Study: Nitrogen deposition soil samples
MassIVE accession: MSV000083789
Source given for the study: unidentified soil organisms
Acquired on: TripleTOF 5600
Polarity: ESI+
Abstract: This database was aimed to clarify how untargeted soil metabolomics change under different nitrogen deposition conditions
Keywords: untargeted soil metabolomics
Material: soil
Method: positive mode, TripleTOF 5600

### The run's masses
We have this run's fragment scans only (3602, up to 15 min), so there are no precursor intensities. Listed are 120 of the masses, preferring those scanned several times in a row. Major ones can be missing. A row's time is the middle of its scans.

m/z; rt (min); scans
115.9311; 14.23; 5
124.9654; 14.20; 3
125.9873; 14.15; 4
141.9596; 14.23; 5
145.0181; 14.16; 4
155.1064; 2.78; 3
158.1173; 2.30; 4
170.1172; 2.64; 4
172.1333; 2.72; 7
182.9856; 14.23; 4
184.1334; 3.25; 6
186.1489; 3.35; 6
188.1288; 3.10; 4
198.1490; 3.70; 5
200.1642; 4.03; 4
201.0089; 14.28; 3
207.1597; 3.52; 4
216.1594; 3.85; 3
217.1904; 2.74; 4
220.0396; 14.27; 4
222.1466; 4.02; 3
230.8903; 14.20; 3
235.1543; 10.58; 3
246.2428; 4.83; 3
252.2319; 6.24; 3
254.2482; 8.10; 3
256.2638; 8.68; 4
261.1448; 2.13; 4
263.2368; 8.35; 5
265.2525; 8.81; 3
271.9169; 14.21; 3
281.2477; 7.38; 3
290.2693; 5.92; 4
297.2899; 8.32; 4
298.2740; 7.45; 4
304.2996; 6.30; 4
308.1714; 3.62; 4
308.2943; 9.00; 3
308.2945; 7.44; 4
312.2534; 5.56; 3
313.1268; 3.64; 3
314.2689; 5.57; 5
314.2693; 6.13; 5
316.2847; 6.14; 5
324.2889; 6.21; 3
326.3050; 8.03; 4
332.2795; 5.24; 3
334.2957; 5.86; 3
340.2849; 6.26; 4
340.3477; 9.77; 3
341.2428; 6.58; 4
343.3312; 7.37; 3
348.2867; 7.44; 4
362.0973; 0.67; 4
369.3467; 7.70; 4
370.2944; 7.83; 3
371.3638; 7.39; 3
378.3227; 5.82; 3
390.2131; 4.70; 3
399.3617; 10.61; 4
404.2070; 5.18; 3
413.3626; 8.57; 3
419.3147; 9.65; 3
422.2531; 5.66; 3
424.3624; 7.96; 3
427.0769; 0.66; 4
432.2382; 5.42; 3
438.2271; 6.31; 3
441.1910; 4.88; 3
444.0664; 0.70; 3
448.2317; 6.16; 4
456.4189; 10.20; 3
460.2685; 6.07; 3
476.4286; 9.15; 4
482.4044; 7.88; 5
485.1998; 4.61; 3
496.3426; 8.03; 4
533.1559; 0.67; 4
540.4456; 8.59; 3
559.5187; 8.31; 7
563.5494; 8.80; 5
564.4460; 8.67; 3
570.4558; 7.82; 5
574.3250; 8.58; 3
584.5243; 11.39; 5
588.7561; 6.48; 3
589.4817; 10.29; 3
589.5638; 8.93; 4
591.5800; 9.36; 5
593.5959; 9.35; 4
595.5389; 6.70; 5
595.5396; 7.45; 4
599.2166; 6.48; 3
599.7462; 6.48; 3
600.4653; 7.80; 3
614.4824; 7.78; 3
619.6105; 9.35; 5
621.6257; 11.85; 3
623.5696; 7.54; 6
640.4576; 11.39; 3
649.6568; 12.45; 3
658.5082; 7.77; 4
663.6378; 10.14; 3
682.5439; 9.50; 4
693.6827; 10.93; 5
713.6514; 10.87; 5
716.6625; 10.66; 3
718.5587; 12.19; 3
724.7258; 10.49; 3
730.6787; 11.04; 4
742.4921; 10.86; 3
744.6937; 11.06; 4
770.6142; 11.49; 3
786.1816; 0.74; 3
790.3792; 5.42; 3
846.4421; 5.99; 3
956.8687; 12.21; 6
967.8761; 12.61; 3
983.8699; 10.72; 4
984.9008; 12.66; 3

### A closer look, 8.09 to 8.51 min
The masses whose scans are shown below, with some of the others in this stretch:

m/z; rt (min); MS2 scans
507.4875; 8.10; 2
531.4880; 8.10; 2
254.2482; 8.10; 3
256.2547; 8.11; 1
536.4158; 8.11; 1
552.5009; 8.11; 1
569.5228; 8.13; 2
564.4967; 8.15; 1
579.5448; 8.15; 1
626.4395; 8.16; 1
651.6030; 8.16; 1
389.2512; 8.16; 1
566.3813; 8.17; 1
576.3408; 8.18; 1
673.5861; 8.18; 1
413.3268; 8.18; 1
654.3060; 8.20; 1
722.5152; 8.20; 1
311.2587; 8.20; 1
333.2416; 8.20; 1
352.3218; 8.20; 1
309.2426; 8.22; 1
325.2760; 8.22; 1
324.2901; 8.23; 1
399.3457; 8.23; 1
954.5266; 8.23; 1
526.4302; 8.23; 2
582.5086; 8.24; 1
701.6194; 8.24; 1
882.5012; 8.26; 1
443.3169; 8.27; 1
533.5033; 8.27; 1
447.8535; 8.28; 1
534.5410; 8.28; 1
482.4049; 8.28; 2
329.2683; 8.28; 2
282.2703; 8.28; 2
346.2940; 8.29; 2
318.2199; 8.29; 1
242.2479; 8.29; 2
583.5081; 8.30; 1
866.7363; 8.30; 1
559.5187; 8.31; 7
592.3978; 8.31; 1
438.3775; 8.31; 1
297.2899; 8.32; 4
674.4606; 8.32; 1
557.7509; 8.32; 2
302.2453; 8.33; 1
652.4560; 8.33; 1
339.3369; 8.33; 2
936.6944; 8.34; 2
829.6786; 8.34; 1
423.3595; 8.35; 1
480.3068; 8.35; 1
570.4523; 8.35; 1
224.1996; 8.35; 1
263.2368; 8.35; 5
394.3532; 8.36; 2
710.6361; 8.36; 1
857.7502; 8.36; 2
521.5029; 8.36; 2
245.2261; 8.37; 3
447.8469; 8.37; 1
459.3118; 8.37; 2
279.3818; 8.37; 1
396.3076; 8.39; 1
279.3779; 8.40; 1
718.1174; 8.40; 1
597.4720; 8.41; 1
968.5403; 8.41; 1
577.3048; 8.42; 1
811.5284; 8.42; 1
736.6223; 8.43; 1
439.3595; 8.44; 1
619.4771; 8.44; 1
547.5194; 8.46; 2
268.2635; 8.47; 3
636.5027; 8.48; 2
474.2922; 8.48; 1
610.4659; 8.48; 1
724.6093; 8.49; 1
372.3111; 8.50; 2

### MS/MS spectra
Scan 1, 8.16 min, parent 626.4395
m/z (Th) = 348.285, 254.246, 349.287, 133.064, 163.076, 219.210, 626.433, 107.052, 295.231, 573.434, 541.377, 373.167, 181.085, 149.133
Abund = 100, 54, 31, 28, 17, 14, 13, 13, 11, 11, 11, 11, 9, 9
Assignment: Fragments with one fitting formula: 149.133 C11H17+. Ranked ion formulas (unconfirmed): C38H60NO6+, score 0.37.

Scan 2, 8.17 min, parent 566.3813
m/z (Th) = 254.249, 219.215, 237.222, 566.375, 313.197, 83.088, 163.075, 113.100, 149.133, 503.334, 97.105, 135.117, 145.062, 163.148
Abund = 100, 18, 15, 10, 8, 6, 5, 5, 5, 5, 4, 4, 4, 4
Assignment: Ion formula probably C28H57NO8P+.
Fragment ions:
- 254.249 C16H32NO+
- 237.222 C16H29O+
- 163.148 C12H19+
- 163.075 C10H11O2+
- 149.133 C11H17+
- 135.117 C10H15+

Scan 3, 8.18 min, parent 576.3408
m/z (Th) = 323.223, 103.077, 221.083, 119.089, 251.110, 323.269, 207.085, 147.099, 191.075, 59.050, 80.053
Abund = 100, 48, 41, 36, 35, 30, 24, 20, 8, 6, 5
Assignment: Fragments with one fitting formula: 103.077 C5H11O2+, 59.050 C3H7O+.

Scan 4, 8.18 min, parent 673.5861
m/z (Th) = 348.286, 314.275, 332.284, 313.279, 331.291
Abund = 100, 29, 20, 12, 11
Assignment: Ion formula probably C40H78N2NaO4+.
Fragment ions:
- 348.286 C20H39NNaO2+

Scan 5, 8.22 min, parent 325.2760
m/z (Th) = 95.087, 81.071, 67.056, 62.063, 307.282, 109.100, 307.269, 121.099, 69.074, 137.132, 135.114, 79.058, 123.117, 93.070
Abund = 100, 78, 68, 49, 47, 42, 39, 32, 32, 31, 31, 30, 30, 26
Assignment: Ion formula C20H37O3+; adduct and structure open. A better scan would help confirm this.

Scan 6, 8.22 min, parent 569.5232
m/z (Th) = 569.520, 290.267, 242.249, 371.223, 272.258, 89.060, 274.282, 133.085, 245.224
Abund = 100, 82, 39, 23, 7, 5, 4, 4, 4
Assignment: Ranked ion formulas (unconfirmed): C34H69N2O4+, score 0.69. Assuming C34H69N2O4+: fragment formulas: 290.267 C16H36NO3+, 272.258 C16H34NO2+, 245.224 C13H29N2O2+, 242.249 C15H32NO+.

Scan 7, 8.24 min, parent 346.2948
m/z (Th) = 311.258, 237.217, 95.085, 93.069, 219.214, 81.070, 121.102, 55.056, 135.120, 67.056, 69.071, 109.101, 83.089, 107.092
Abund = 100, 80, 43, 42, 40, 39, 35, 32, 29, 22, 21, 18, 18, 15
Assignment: Likely formula C19H36O4 ([M+NH4]+, ion C19H40NO4+).
Fragment ions:
- 311.258 C19H35O3+
- 121.102 C9H13+
- 109.101 C8H13+
- 95.085 C7H11+
- 93.069 C7H9+
- 81.070 C6H9+
- 69.071 C5H9+

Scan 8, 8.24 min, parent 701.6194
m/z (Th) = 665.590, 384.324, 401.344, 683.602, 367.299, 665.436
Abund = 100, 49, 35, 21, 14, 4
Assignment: Ion formula probably C44H81N2O4+.

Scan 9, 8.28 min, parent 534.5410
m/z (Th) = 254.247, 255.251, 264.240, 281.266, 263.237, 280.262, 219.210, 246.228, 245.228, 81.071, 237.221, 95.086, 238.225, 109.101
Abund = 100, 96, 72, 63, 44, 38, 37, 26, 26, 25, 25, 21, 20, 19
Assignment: Fragments with one fitting formula: 109.101 C8H13+, 95.086 C7H11+, 81.071 C6H9+.

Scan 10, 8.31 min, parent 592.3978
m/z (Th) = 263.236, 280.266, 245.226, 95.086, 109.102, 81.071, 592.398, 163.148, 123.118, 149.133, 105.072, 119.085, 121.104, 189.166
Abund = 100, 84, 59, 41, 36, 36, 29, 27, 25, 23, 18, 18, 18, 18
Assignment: Fragments with one fitting formula: 149.133 C11H17+, 123.118 C9H15+, 109.102 C8H13+, 95.086 C7H11+, 81.071 C6H9+.

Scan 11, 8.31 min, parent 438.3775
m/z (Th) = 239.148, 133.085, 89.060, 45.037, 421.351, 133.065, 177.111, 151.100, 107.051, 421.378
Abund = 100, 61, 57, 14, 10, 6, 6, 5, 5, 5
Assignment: Likely formula C23H48O6 ([M+NH4]+, ion C23H52NO6+). Likely class: Organooxygen compounds.
Candidates for C23H48O6 [M+NH4]+, with the chance of each:
- 2-[2-[2-[2-(2-tridecoxyethoxy)ethoxy]ethoxy]ethoxy]ethanol, CCCCCCCCCCCCCOCCOCCOCCOCCOCCO 0.20
- CCCCCCCCCCCC(C)OCCOCCOCCOCCOCCO (in silico) 0.11
- something else 0.69
Fragment ions:
- 421.351 C23H49O6+
- 239.148 C10H23O6+
- 133.065 C9H9O+

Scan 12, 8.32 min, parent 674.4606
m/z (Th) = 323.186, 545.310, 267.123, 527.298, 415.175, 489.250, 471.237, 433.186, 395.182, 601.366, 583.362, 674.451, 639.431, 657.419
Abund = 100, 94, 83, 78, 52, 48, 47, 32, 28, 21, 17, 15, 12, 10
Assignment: [M+NH4]+ of C39H60O8, probably CC(C)(C)c1cc(CCC(=O)OCC(CO)(CO)COC(=O)CCc2cc(C(C)(C)C)c(O)c(C(C)(C)C)c2)cc(C(C)(C)C)c1O.
Candidates for C39H60O8 [M+NH4]+, with the chance of each:
- CC(C)(C)c1cc(CCC(=O)OCC(CO)(CO)COC(=O)CCc2cc(C(C)(C)C)c(O)c(C(C)(C)C)c2)cc(C(C)(C)C)c1O 0.70
- something else 0.30
Fragment ions:
- 639.431 C39H59O7+
- 545.310 C31H45O8+
- 489.250 C27H37O8+
- 433.186 C23H29O8+
- 323.186 C18H27O5+
- 267.123 C14H19O5+

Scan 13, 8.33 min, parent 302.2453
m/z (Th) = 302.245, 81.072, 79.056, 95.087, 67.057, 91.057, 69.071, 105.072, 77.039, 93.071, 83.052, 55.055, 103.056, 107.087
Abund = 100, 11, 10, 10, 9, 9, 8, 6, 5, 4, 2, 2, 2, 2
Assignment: Ion formula C18H33NNaO+; adduct and structure open. Likely class: Fatty Acyls. This ion alone may not settle the call.
Fragment ions:
- 302.245 precursor
- 107.087 C8H11+
- 95.087 C7H11+
- 93.071 C7H9+
- 79.056 C6H7+
- 77.039 C6H5+
- 69.071 C5H9+
- 55.055 C4H7+

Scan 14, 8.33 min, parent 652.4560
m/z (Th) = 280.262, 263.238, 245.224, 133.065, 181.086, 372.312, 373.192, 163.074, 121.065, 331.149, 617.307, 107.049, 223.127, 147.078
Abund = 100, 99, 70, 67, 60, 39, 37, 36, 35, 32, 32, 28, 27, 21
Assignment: Unknown.

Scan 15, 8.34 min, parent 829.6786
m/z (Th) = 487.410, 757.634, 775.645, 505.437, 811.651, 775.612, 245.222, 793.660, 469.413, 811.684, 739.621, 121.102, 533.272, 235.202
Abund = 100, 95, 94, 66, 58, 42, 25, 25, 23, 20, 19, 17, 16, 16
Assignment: Losses from the precursor: 2 H2O to 793.660, 3 H2O to 775.645. Fragments with one fitting formula: 121.102 C9H13+.

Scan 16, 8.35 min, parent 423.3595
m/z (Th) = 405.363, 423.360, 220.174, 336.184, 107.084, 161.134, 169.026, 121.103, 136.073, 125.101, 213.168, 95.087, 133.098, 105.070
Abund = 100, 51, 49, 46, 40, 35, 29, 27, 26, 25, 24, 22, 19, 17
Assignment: Fragments with one fitting formula: 121.103 C9H13+, 105.070 C8H9+, 95.087 C7H11+.

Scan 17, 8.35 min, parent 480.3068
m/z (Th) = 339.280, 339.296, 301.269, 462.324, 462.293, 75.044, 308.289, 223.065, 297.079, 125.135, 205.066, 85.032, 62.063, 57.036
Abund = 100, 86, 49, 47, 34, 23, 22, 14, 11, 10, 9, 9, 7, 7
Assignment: Ion formula probably C23H47NO7P+.

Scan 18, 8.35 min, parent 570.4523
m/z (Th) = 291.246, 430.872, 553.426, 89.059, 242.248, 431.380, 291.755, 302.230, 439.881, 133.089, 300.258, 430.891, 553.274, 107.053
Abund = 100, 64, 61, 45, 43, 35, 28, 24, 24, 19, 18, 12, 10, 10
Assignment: Losses from the precursor: NH3 to 553.426. Fragments with one fitting formula: 89.059 C4H9O2+.

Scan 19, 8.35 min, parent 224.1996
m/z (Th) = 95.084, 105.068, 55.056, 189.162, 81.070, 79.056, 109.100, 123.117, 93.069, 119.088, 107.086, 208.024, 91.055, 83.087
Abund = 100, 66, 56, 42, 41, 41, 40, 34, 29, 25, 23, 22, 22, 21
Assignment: Ion formula probably C14H26NO+.
Fragment ions:
- 189.162 C14H21+
- 123.117 C9H15+
- 109.100 C8H13+
- 107.086 C8H11+
- 95.084 C7H11+
- 93.069 C7H9+
- 91.055 C7H7+
- 81.070 C6H9+

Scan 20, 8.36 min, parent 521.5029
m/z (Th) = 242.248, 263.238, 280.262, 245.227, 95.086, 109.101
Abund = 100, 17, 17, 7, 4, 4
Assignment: Ranked ion formulas (unconfirmed): C33H65N2O2+, score 0.38.

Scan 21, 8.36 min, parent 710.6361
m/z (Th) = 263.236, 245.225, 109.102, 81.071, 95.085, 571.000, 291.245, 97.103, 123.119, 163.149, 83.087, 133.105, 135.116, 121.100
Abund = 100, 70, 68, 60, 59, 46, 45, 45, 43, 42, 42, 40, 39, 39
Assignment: Fragments with one fitting formula: 163.149 C12H19+, 109.102 C8H13+, 83.087 C6H11+, 81.071 C6H9+.

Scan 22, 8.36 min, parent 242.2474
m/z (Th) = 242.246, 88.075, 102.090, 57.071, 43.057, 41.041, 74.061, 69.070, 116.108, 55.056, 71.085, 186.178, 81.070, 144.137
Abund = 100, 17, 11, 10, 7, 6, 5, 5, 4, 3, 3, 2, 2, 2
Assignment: Tentatively Pentadecanamide, CCCCCCCCCCCCCCC(N)=O or a related isomer (C15H31NO, [M+H]+).
Candidates for C15H31NO [M+H]+, with the chance of each:
- Pentadecanamide, CCCCCCCCCCCCCCC(N)=O 0.29
- something else 0.71
Fragment ions:
- 242.246 precursor
- 116.108 C6H14NO+
- 102.090 C5H12NO+
- 88.075 C4H10NO+
- 81.070 C6H9+
- 74.061 C3H8NO+
- 71.085 C5H11+
- 69.070 C5H9+
- 57.071 C4H9+

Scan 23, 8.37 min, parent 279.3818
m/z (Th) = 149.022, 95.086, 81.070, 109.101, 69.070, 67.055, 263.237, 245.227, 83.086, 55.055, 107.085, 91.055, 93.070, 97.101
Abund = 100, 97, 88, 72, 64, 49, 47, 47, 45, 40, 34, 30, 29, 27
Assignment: Fragments with one fitting formula: 69.070 C5H9+, 67.055 C5H7+, 55.055 C4H7+.

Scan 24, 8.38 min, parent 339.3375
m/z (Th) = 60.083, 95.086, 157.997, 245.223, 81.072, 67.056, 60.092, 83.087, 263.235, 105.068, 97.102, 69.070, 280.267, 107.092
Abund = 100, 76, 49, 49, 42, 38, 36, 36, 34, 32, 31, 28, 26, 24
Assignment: Ion formula probably C21H43N2O+. A better scan would help confirm this. Much of the strong signal is not assigned to this ion.

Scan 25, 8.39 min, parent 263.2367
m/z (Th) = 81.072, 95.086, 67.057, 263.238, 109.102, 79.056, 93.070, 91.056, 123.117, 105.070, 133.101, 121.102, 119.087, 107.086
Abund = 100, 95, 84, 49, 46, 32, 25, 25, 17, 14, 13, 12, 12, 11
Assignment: Ion formula C18H31O+; adduct and structure open. Likely class: Fatty Acyls.
Fragment ions:
- 263.238 precursor
- 133.101 C10H13+
- 123.117 C9H15+
- 121.102 C9H13+
- 119.087 C9H11+
- 109.102 C8H13+
- 107.086 C8H11+
- 105.070 C8H9+
- 95.086 C7H11+
- 93.070 C7H9+
- 91.056 C7H7+
- 79.056 C6H7+

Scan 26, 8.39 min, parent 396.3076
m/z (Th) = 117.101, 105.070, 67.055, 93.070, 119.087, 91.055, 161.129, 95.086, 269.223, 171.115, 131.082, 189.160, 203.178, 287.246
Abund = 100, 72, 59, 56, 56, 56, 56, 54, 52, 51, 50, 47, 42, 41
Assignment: Fragments with one fitting formula: 117.101 C5H13N2O+, 95.086 C7H11+, 93.070 C7H9+, 91.055 C7H7+, 67.055 C5H7+.

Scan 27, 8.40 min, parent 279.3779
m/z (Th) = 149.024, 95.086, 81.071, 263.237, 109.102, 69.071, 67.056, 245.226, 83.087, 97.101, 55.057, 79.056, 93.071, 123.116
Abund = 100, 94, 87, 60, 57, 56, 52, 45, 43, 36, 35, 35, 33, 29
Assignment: Fragments with one fitting formula: 79.056 C6H7+, 69.071 C5H9+.

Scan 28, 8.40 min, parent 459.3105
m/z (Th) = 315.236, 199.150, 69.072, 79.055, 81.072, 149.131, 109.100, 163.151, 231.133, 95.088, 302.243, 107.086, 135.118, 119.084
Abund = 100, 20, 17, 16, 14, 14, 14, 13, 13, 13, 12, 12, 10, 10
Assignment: Fragments with one fitting formula: 135.118 C10H15+, 107.086 C8H11+, 81.072 C6H9+, 79.055 C6H7+.

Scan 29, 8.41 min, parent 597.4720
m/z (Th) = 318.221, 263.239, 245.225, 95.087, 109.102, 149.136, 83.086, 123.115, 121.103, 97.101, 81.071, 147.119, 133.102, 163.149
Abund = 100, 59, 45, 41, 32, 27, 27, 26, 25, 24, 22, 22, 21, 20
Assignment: Fragments with one fitting formula: 163.149 C12H19+, 133.102 C10H13+, 109.102 C8H13+, 97.101 C7H13+, 95.087 C7H11+, 83.086 C6H11+, 81.071 C6H9+.

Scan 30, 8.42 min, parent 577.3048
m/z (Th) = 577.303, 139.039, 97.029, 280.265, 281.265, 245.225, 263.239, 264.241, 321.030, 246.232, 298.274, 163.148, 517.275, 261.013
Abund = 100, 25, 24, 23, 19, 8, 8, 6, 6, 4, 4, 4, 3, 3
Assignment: Unassigned.

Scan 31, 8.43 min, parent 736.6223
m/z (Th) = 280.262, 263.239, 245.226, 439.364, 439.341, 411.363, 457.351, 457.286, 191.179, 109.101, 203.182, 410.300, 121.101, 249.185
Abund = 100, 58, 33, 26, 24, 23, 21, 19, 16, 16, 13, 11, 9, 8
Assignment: Fragments with one fitting formula: 109.101 C8H13+.

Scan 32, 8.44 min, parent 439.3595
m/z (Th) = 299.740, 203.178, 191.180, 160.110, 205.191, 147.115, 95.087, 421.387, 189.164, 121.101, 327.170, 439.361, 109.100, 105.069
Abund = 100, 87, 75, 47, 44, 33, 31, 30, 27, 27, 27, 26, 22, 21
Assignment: Ion formula probably C30H47O2+.

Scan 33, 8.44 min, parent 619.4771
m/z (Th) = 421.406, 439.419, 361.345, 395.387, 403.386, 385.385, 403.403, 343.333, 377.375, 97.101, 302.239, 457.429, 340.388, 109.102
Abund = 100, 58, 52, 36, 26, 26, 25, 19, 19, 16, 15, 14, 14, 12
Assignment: Ion formula probably C34H67O9+.
Candidates for C34H66O9 [M+H]+, with the chance of each:
- 1-(O-glucopyranosyl)-3-keto-(1,25R,27R)-octacosanetriol, CC(O)CC(O)CCCCCCCCCCCCCCCCCCCCCC(=O)CCOC1OC(CO)C(O)C(O)C1O 0.32
- CC(O)CC(=O)CCCCCCCCCCCCCCCCCCCCCC(O)CCOC1OC(CO)C(O)C(O)C1O 0.14
- CC(=O)CC(O)CCCCCCCCCCCCCCCCCCCCCC(O)CCOC1OC(CO)C(O)C(O)C1O 0.09
- something else 0.45
Fragment ions:
- 457.429 C28H57O4+
- 439.419 C28H55O3+
- 421.406 C28H53O2+
- 395.387 C26H51O2+
- 377.375 C26H49O+
- 109.102 C8H13+
- 97.101 C7H13+

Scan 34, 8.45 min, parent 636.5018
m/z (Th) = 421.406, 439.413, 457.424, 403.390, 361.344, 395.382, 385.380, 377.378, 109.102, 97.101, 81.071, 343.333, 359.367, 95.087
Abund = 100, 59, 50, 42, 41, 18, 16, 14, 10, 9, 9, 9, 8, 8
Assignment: Likely formula C34H66O9 ([M+NH4]+, ion C34H70NO9+).

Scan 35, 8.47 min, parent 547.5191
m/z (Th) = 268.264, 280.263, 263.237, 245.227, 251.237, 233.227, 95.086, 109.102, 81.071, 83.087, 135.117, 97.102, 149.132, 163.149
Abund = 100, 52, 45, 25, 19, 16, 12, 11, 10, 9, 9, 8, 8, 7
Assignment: Ranked ion formulas (unconfirmed): C35H67N2O2+, score 0.52. Assuming C35H67N2O2+: assigned ions: 280.263 C18H34NO+, 268.264 C17H34NO+, 263.237 C18H31O+, 251.237 C17H31O+, 245.227 C18H29+, 233.227 C17H29+, 163.149 C12H19+, 149.132 C11H17+, 135.117 C10H15+, 109.102 C8H13+, 97.102 C7H13+, 95.086 C7H11+, 83.087 C6H11+, 81.071 C6H9+.

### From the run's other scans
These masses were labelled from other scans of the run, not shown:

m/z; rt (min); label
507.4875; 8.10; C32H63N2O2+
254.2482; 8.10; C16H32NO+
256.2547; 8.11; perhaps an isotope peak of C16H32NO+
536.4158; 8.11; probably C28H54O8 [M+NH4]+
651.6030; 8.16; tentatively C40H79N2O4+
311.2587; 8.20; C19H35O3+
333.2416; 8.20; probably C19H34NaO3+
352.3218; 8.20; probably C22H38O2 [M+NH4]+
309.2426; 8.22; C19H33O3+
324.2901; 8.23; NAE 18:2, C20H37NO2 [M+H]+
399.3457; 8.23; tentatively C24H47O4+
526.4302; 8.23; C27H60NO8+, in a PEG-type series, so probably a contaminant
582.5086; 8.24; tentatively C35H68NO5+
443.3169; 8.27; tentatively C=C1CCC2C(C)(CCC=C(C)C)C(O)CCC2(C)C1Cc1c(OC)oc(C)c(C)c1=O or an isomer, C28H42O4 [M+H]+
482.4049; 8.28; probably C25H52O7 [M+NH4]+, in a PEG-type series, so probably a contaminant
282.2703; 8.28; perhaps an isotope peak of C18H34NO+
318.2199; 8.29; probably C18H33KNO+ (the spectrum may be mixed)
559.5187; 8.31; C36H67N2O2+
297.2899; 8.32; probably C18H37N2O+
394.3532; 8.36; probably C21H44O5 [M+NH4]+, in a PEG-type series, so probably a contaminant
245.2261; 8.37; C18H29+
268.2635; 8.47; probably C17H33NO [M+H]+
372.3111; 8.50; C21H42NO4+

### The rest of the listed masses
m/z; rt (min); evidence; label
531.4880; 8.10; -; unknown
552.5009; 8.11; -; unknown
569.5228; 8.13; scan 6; unknown
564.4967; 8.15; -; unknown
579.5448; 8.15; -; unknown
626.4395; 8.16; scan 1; unknown
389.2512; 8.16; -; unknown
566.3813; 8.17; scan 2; tentatively C28H57NO8P+
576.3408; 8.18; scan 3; unknown
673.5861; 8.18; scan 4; tentatively C40H78N2NaO4+
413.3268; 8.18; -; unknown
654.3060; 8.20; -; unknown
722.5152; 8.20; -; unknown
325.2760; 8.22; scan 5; probably C20H37O3+
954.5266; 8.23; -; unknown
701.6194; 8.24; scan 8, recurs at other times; tentatively C44H81N2O4+ (perhaps background, or a peak's tail)
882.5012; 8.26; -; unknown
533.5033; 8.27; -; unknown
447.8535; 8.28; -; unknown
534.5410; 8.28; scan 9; unknown
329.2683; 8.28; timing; probably [M+H]+ of the molecule that gives 346.2940 (C19H36O4)
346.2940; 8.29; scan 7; probably C19H36O4 [M+NH4]+
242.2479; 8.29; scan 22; tentatively Pentadecanamide or an isomer, C15H31NO [M+H]+
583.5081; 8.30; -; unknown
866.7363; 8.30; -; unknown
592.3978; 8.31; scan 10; unknown
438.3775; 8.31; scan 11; probably C23H48O6 [M+NH4]+, in a PEG-type series, so probably a contaminant
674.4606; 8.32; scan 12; likely CC(C)(C)c1cc(CCC(=O)OCC(CO)(CO)COC(=O)CCc2cc(C(C)(C)C)c(O)c(C(C)(C)C)c2)cc(C(C)(C)C)c1O, C39H60O8 [M+NH4]+, usually a lab contaminant
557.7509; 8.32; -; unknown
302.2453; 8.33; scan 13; probably C18H33NNaO+
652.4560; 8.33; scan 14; unknown
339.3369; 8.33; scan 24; tentatively C21H43N2O+ (the spectrum may be mixed)
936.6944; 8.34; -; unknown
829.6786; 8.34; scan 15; unknown
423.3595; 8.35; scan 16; unknown
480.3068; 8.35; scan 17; tentatively C23H47NO7P+
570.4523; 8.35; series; probably a PEG-type polymer or detergent, one of a series 44.026 Da apart in neutral mass
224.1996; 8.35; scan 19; tentatively C14H26NO+
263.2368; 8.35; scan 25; C18H31O+
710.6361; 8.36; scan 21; unknown
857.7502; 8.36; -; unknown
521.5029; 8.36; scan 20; unknown
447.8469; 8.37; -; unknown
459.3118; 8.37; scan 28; unknown
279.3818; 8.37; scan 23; unknown
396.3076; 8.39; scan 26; unknown
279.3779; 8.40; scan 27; unknown
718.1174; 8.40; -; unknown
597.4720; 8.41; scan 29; unknown
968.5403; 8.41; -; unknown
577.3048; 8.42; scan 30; unknown
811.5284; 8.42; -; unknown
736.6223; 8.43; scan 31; unknown
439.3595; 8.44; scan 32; tentatively C30H47O2+
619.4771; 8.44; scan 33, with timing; probably [M+H]+ of the molecule that gives 636.5027 (C34H66O9)
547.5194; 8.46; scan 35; unknown
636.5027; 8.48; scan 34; probably C34H66O9 [M+NH4]+
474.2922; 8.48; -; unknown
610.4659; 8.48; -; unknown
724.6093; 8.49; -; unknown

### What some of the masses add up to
- At 8.29 min, 2 masses probably come from one molecule, C19H36O4: 346.2940 [M+NH4]+ and 329.2683 [M+H]+.
- At 8.48 min, 2 masses probably come from one molecule, C34H66O9: 636.5027 [M+NH4]+ and 619.4771 [M+H]+.